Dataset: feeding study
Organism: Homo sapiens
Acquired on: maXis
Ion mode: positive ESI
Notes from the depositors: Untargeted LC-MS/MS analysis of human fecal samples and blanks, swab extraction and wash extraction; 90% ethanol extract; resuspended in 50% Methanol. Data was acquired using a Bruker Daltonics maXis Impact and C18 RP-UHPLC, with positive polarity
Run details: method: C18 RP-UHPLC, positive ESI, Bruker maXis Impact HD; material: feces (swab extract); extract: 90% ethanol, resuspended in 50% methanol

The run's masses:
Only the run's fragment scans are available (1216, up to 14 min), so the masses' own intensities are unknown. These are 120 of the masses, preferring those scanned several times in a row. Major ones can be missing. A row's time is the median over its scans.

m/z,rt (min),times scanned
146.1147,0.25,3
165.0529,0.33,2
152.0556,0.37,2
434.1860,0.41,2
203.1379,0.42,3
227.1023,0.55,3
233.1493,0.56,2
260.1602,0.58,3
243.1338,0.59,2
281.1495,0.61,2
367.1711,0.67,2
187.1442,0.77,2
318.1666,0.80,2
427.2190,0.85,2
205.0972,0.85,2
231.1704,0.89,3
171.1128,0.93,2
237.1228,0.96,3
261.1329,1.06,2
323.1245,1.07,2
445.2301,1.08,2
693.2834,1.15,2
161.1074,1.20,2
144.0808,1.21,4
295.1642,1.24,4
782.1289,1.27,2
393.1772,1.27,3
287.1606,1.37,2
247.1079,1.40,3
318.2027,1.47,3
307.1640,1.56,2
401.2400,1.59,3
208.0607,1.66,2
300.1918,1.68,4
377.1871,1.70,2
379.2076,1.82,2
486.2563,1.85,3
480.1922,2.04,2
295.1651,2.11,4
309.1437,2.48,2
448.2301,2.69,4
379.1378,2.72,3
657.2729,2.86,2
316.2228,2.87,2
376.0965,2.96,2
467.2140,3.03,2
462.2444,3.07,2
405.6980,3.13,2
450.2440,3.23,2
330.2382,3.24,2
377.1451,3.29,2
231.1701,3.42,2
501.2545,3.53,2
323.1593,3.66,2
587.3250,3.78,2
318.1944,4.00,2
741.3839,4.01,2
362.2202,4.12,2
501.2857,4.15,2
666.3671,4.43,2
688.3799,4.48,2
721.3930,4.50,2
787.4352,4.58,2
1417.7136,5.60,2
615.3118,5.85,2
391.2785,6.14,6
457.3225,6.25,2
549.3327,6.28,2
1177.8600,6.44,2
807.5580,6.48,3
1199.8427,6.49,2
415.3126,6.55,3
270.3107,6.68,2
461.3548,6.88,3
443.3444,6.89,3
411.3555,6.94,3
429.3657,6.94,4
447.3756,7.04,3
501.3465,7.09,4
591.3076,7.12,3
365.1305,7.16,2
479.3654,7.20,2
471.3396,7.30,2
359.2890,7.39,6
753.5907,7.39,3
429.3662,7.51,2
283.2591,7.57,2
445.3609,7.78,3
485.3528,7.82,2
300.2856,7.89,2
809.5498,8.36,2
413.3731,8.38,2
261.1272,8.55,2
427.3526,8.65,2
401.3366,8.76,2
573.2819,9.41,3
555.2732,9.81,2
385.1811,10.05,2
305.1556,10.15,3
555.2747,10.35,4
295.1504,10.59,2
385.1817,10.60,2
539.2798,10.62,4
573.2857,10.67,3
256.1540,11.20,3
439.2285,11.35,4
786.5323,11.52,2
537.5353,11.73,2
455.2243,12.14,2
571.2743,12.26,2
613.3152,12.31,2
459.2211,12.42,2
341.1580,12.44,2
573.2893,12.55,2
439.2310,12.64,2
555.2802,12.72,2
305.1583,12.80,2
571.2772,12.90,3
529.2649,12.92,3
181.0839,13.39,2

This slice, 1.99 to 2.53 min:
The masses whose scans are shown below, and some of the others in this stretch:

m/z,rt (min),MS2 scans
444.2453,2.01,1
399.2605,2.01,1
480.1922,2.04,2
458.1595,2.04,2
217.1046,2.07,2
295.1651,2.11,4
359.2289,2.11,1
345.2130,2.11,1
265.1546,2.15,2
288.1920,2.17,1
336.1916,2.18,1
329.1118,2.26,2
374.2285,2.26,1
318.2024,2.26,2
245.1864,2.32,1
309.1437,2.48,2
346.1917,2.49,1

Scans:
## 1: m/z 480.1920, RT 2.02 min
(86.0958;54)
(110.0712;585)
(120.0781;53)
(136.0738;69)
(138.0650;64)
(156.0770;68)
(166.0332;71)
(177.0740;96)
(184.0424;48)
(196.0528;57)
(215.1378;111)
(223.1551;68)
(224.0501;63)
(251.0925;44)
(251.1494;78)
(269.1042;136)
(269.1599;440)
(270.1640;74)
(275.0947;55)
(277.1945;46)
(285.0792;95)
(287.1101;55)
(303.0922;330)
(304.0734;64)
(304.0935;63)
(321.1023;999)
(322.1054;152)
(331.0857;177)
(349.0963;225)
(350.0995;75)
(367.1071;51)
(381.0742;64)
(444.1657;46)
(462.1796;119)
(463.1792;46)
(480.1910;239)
Losses from the precursor: H2O to 462.1796. Small ions: 86.0958 C5H12N+.

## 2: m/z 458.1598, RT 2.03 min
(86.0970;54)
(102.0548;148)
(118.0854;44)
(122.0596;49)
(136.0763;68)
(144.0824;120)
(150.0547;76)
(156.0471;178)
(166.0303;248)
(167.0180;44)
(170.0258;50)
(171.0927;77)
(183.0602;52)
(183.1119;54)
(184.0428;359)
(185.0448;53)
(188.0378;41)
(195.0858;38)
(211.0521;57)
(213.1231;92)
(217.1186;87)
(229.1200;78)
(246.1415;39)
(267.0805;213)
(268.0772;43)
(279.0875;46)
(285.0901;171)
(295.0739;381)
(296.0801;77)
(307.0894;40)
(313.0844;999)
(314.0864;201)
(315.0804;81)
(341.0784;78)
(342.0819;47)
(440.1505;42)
Ion formula probably C19H28N3O8S+.
Assigned peaks:
- 86.0970 C5H12N+
- 102.0548 C4H8NO2+
- 118.0854 C5H12NO2+
- 122.0596 C7H8NO+
- 136.0763 C8H10NO+
- 150.0547 C8H8NO2+
- 156.0471 C7H10NOS+
- 167.0180 C4H7O7+
- 170.0258 C7H8NO2S+
- 171.0927 C11H11N2+
- 183.0602 C4H11N2O6+
- 183.1119 C9H15N2O2+
- 184.0428 C8H10NO2S+
- 188.0378 C7H10NO3S+
- 211.0521 C9H11N2O2S+
- 213.1231 C10H17N2O3+
- 217.1186 C9H17N2O4+
- 285.0901 C12H17N2O4S+
- 295.0739 C13H15N2O4S+
- 307.0894 C18H15N2OS+
- 313.0844 C13H17N2O5S+
- 341.0784 C14H17N2O6S+
- 342.0819 C18H16NO4S+
- 440.1505 C19H26N3O7S+

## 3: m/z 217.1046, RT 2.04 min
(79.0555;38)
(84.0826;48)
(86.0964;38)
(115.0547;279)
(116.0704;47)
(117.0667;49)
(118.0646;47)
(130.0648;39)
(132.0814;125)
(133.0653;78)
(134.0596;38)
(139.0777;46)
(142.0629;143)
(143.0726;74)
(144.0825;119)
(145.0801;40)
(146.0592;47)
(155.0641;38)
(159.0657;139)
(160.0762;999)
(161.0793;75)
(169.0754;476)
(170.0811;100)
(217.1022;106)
Small ions: 115.0547 C9H7+.

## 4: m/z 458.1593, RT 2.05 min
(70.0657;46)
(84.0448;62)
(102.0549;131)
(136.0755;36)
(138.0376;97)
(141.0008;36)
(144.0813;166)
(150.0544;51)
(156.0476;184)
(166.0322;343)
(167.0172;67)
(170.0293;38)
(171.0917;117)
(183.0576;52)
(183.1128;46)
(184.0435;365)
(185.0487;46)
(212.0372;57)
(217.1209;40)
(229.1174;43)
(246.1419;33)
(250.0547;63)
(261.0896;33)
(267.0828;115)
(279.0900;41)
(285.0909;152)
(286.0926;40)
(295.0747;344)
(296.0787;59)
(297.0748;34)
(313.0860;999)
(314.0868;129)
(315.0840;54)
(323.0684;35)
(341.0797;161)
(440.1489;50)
Ion formula probably C19H28N3O8S+.
Assigned peaks:
- 70.0657 C4H8N+
- 84.0448 C4H6NO+
- 102.0549 C4H8NO2+
- 138.0376 C7H8NS+
- 144.0813 C10H10N+
- 150.0544 C8H8NO2+
- 156.0476 C7H10NOS+
- 166.0322 C8H8NOS+
- 171.0917 C11H11N2+
- 183.0576 C8H11N2OS+
- 183.1128 C9H15N2O2+
- 184.0435 C8H10NO2S+
- 212.0372 C9H10NO3S+
- 229.1174 C10H17N2O4+
- 279.0900 C11H19O6S+
- 285.0909 C12H17N2O4S+
- 295.0747 C13H15N2O4S+
- 313.0860 C13H17N2O5S+
- 341.0797 C14H17N2O6S+
- 440.1489 C19H26N3O7S+

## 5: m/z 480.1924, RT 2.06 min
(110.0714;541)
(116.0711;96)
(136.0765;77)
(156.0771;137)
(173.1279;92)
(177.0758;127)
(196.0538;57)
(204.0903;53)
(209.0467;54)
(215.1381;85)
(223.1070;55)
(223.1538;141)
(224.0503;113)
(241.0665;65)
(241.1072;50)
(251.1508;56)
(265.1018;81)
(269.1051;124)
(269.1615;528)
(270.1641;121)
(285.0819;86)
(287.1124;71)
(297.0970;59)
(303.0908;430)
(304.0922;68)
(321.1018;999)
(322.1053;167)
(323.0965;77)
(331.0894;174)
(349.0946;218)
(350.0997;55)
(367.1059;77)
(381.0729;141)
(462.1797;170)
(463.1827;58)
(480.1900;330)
Losses from the precursor: H2O to 462.1797. Small ions: 136.0765 C8H10NO+, 116.0711 C5H10NO2+.

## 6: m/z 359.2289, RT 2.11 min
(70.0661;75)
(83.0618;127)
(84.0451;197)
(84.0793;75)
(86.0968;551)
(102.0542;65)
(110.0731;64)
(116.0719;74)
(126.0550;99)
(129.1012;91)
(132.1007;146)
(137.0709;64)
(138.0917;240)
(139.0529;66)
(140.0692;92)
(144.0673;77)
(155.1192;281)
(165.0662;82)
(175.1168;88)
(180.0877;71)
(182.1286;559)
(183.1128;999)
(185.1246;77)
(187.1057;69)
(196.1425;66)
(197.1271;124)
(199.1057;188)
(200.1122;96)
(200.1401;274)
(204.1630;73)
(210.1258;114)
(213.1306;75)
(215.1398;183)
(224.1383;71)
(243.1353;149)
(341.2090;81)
Likely formula C16H30N4O5 ([M+H]+, ion C16H31N4O5+).
Assigned peaks:
- 70.0661 C4H8N+
- 84.0451 C4H6NO+
- 86.0968 C5H12N+
- 102.0542 C4H8NO2+
- 126.0550 C6H8NO2+
- 129.1012 C6H13N2O+
- 137.0709 C7H9N2O+
- 138.0917 C8H12NO+
- 139.0529 C11H7+
- 165.0662 C8H9N2O2+
- 180.0877 C6H14NO5+
- 182.1286 C9H16N3O+
- 183.1128 C9H15N2O2+
- 197.1271 C10H17N2O2+
- 200.1401 C9H18N3O2+
- 215.1398 C10H19N2O3+
- 224.1383 C11H18N3O2+
- 243.1353 C11H19N2O4+
Possible structures for C16H30N4O5 [M+H]+ (probability):
- Gln-Val-Leu, CC(C)CC(NC(=O)C(NC(=O)C(N)CCC(N)=O)C(C)C)C(=O)O, p=0.27
- Gln-Val-Ile, CCC(C)C(NC(=O)C(NC(=O)C(N)CCC(N)=O)C(C)C)C(=O)O, p=0.08
- none of these, p=0.65

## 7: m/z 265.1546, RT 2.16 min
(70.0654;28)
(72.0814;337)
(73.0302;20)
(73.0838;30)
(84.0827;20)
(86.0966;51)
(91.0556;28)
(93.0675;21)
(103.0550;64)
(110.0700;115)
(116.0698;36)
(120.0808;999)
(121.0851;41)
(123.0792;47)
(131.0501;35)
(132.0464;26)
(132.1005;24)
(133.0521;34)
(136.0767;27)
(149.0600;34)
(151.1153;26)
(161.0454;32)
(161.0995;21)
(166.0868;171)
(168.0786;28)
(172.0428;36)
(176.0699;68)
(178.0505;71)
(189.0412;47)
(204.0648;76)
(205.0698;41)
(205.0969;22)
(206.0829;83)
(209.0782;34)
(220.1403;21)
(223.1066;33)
Likely formula C14H20N2O3 ([M+H]+, ion C14H21N2O3+). Class: Carboxylic acids and derivatives.
Assigned peaks:
- 72.0814 C4H10N+
- 86.0966 C5H12N+
- 103.0550 C8H7+
- 120.0808 C8H10N+
- 123.0792 C8H11O+
- 166.0868 C9H12NO2+
- 176.0699 C10H10NO2+
- 178.0505 C9H8NO3+
Possible structures for C14H20N2O3 [M+H]+ (probability):
- Valylphenylalanine, CC(C)C(N)C(=O)NC(Cc1ccccc1)C(=O)O, p=0.10
- none of these, p=0.90

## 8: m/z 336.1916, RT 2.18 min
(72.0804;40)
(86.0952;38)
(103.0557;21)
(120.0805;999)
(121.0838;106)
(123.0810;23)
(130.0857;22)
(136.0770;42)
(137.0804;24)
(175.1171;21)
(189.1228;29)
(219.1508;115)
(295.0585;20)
Likely formula C17H25N3O4 ([M+H]+, ion C17H26N3O4+).
Assigned peaks:
- 72.0804 C4H10N+
- 120.0805 C8H10N+
Possible structures for C17H25N3O4 [M+H]+ (probability):
- Phe-Leu-Gly, CC(C)CC(NC(=O)C(N)Cc1ccccc1)C(=O)NCC(=O)O, p=0.11
- Phe-Ile-Gly, CCC(C)C(NC(=O)C(N)Cc1ccccc1)C(=O)NCC(=O)O, p=0.10
- none of these, p=0.79

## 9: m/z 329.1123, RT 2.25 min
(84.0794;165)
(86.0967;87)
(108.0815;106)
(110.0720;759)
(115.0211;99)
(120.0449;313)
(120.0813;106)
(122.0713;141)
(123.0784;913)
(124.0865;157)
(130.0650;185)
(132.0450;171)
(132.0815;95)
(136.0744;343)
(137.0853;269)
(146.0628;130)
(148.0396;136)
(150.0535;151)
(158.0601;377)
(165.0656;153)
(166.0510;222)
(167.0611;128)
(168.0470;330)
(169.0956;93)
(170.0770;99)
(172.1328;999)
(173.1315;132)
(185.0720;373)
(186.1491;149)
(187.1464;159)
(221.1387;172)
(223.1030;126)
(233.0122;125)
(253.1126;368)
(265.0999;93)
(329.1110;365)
Losses from the precursor: C6H10O5 to 167.0611. Small ions: 132.0815 C9H10N+, 130.0650 C9H8N+, 120.0813 C8H10N+, 108.0815 C7H10N+, 86.0967 C5H12N+, 84.0794 C5H10N+.

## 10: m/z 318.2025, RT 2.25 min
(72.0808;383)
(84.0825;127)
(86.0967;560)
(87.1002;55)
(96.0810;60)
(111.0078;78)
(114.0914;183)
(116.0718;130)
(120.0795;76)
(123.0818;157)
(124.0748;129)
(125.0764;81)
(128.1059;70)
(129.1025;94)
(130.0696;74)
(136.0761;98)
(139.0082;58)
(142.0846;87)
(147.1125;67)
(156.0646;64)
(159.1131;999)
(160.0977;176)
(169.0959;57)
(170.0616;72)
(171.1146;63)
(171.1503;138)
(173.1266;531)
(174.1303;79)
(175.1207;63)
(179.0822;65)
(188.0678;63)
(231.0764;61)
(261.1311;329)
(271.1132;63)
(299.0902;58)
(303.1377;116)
Small ions: 171.1503 C9H19N2O+, 116.0718 C5H10NO2+, 111.0078 C5H3O3+, 96.0810 C6H10N+, 86.0967 C5H12N+, 72.0808 C4H10N+.

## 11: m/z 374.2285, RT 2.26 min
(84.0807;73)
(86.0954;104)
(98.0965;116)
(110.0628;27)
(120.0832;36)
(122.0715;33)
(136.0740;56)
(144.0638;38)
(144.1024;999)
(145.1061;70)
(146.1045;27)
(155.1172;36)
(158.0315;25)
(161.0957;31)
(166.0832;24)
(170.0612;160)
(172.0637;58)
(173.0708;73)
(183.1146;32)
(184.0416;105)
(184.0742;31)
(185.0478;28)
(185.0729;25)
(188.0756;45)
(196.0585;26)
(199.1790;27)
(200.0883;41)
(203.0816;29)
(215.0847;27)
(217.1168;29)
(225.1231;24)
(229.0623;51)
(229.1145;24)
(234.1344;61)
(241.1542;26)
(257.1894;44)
Formula candidates: C17H32N3O6+, score 0.15. Small ions: 98.0965 C6H12N+, 86.0954 C5H12N+, 84.0807 C5H10N+.

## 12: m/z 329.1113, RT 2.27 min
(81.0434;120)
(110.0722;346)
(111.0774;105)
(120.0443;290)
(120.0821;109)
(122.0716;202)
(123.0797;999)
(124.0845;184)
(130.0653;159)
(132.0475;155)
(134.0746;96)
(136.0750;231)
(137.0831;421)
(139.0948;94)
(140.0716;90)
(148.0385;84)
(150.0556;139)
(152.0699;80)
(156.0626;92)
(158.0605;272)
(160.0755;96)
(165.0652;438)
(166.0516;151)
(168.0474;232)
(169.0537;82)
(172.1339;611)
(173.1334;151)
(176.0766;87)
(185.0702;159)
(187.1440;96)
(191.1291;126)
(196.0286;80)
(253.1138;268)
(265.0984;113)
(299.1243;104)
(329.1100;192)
Small ions: 172.1339 C9H18NO2+, 140.0716 C7H10NO2+, 130.0653 C9H8N+.

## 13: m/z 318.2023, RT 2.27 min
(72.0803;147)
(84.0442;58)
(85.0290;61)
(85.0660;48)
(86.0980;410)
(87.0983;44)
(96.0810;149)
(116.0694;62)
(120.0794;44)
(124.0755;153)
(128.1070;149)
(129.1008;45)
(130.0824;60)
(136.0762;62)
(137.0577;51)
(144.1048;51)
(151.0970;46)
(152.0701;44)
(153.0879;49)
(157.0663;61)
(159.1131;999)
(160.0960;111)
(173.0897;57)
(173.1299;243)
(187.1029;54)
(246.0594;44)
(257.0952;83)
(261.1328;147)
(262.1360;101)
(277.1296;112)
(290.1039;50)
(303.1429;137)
Ion formula probably C14H28N3O5+. Class: Carboxylic acids and derivatives.
Assigned peaks:
- 72.0803 C4H10N+
- 84.0442 C4H6NO+
- 85.0290 C4H5O2+
- 96.0810 C6H10N+
- 116.0694 C5H10NO2+
- 120.0794 C8H10N+
- 124.0755 C7H10NO+
- 128.1070 C7H14NO+
- 129.1008 C6H13N2O+
- 136.0762 C8H10NO+
- 151.0970 C6H15O4+
- 152.0701 C8H10NO2+
- 153.0879 C4H13N2O4+
- 159.1131 C7H15N2O2+
- 160.0960 C7H14NO3+
Possible structures for C14H27N3O5 [M+H]+ (probability):
- Ser-Val-Leu, CC(C)CC(NC(=O)C(NC(=O)C(N)CO)C(C)C)C(=O)O, p=0.16
- Ser-Val-Ile, CCC(C)C(NC(=O)C(NC(=O)C(N)CO)C(C)C)C(=O)O, p=0.10
- Leu-Ser-Val, CC(C)CC(N)C(=O)NC(CO)C(=O)NC(C(=O)O)C(C)C, p=0.05
- Ile-Ser-Val, CCC(C)C(N)C(=O)NC(CO)C(=O)NC(C(=O)O)C(C)C, p=0.04
- Ser-Ile-Val, CCC(C)C(NC(=O)C(N)CO)C(=O)NC(C(=O)O)C(C)C, p=0.03
- none of these, p=0.62

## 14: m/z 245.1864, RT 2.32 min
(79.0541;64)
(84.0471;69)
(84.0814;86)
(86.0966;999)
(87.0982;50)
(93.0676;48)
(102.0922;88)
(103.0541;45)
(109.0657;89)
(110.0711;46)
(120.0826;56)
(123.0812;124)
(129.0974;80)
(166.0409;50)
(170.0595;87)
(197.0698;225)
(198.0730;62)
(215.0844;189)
Tentatively Leucylleucine, CC(C)CC(N)C(=O)NC(CC(C)C)C(=O)O or a related isomer (C12H24N2O3, [M+H]+).
Assigned peaks:
- 79.0541 C6H7+
- 84.0814 C5H10N+
- 86.0966 C5H12N+
- 102.0922 C5H12NO+
- 103.0541 C8H7+
- 109.0657 C7H9O+
- 123.0812 C8H11O+

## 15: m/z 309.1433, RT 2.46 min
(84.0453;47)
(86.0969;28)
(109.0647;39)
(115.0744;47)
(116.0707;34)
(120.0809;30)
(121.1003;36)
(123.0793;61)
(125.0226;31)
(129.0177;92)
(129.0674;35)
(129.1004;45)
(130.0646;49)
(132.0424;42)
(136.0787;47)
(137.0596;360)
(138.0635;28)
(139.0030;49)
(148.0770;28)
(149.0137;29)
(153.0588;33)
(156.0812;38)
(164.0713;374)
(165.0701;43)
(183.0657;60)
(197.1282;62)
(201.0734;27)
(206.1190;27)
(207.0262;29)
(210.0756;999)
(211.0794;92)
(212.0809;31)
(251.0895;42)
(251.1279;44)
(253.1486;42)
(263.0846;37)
Likely formula C15H20N2O5 ([M+H]+, ion C15H21N2O5+).
Assigned peaks:
- 84.0453 C4H6NO+
- 115.0744 C6H11O2+
- 123.0793 C8H11O+
- 129.0177 C5H5O4+
- 130.0646 C9H8N+
- 137.0596 C8H9O2+
- 164.0713 C9H10NO2+
- 165.0701 C13H9+
- 183.0657 C9H11O4+
- 197.1282 C10H17N2O2+
- 210.0756 C10H12NO4+
- 251.0895 C13H15O5+
- 251.1279 C14H19O4+

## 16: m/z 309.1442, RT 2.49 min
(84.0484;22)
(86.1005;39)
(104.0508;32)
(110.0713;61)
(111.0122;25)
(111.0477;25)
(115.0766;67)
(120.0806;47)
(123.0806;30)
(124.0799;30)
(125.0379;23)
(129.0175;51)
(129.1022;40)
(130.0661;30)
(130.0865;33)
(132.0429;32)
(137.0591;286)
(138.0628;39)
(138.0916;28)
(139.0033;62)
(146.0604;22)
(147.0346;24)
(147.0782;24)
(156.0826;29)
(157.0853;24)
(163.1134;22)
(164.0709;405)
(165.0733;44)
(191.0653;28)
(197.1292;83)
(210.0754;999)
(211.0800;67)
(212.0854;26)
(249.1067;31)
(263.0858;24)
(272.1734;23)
Likely formula C15H20N2O5 ([M+H]+, ion C15H21N2O5+).
Assigned peaks:
- 120.0806 C8H10N+
- 129.0175 C5H5O4+
- 129.1022 C6H13N2O+
- 137.0591 C8H9O2+
- 164.0709 C9H10NO2+
- 197.1292 C10H17N2O2+
- 210.0754 C10H12NO4+

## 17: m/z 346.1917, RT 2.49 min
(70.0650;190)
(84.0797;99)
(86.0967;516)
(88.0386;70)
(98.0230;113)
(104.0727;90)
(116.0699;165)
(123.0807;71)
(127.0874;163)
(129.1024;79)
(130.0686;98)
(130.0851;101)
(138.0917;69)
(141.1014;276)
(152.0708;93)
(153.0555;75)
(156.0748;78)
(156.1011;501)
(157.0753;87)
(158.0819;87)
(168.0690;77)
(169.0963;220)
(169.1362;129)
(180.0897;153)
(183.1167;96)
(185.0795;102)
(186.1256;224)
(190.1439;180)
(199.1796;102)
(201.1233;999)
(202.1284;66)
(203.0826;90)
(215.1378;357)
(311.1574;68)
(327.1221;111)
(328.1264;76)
Small ions: 127.0874 C6H11N2O+, 116.0699 C5H10NO2+, 88.0386 C3H6NO2+, 86.0967 C5H12N+, 84.0797 C5H10N+, 70.0650 C4H8N+.

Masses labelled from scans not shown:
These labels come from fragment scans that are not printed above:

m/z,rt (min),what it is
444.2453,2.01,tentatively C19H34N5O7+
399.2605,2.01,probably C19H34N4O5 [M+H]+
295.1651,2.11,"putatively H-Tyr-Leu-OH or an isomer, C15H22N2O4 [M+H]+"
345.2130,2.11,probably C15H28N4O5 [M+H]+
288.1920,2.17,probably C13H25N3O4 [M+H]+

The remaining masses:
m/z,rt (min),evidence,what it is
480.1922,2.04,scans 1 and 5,no label
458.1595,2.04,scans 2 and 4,tentatively C19H28N3O8S+
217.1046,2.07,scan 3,no label
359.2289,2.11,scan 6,probably C16H30N4O5 [M+H]+
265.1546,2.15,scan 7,probably C14H20N2O3 [M+H]+
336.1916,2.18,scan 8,probably C17H25N3O4 [M+H]+
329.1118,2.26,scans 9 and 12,no label
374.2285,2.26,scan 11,no label
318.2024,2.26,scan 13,tentatively C14H28N3O5+
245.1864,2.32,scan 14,"tentatively Leucylleucine or an isomer, C12H24N2O3 [M+H]+"
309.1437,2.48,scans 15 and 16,probably C15H20N2O5 [M+H]+
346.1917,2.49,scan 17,no label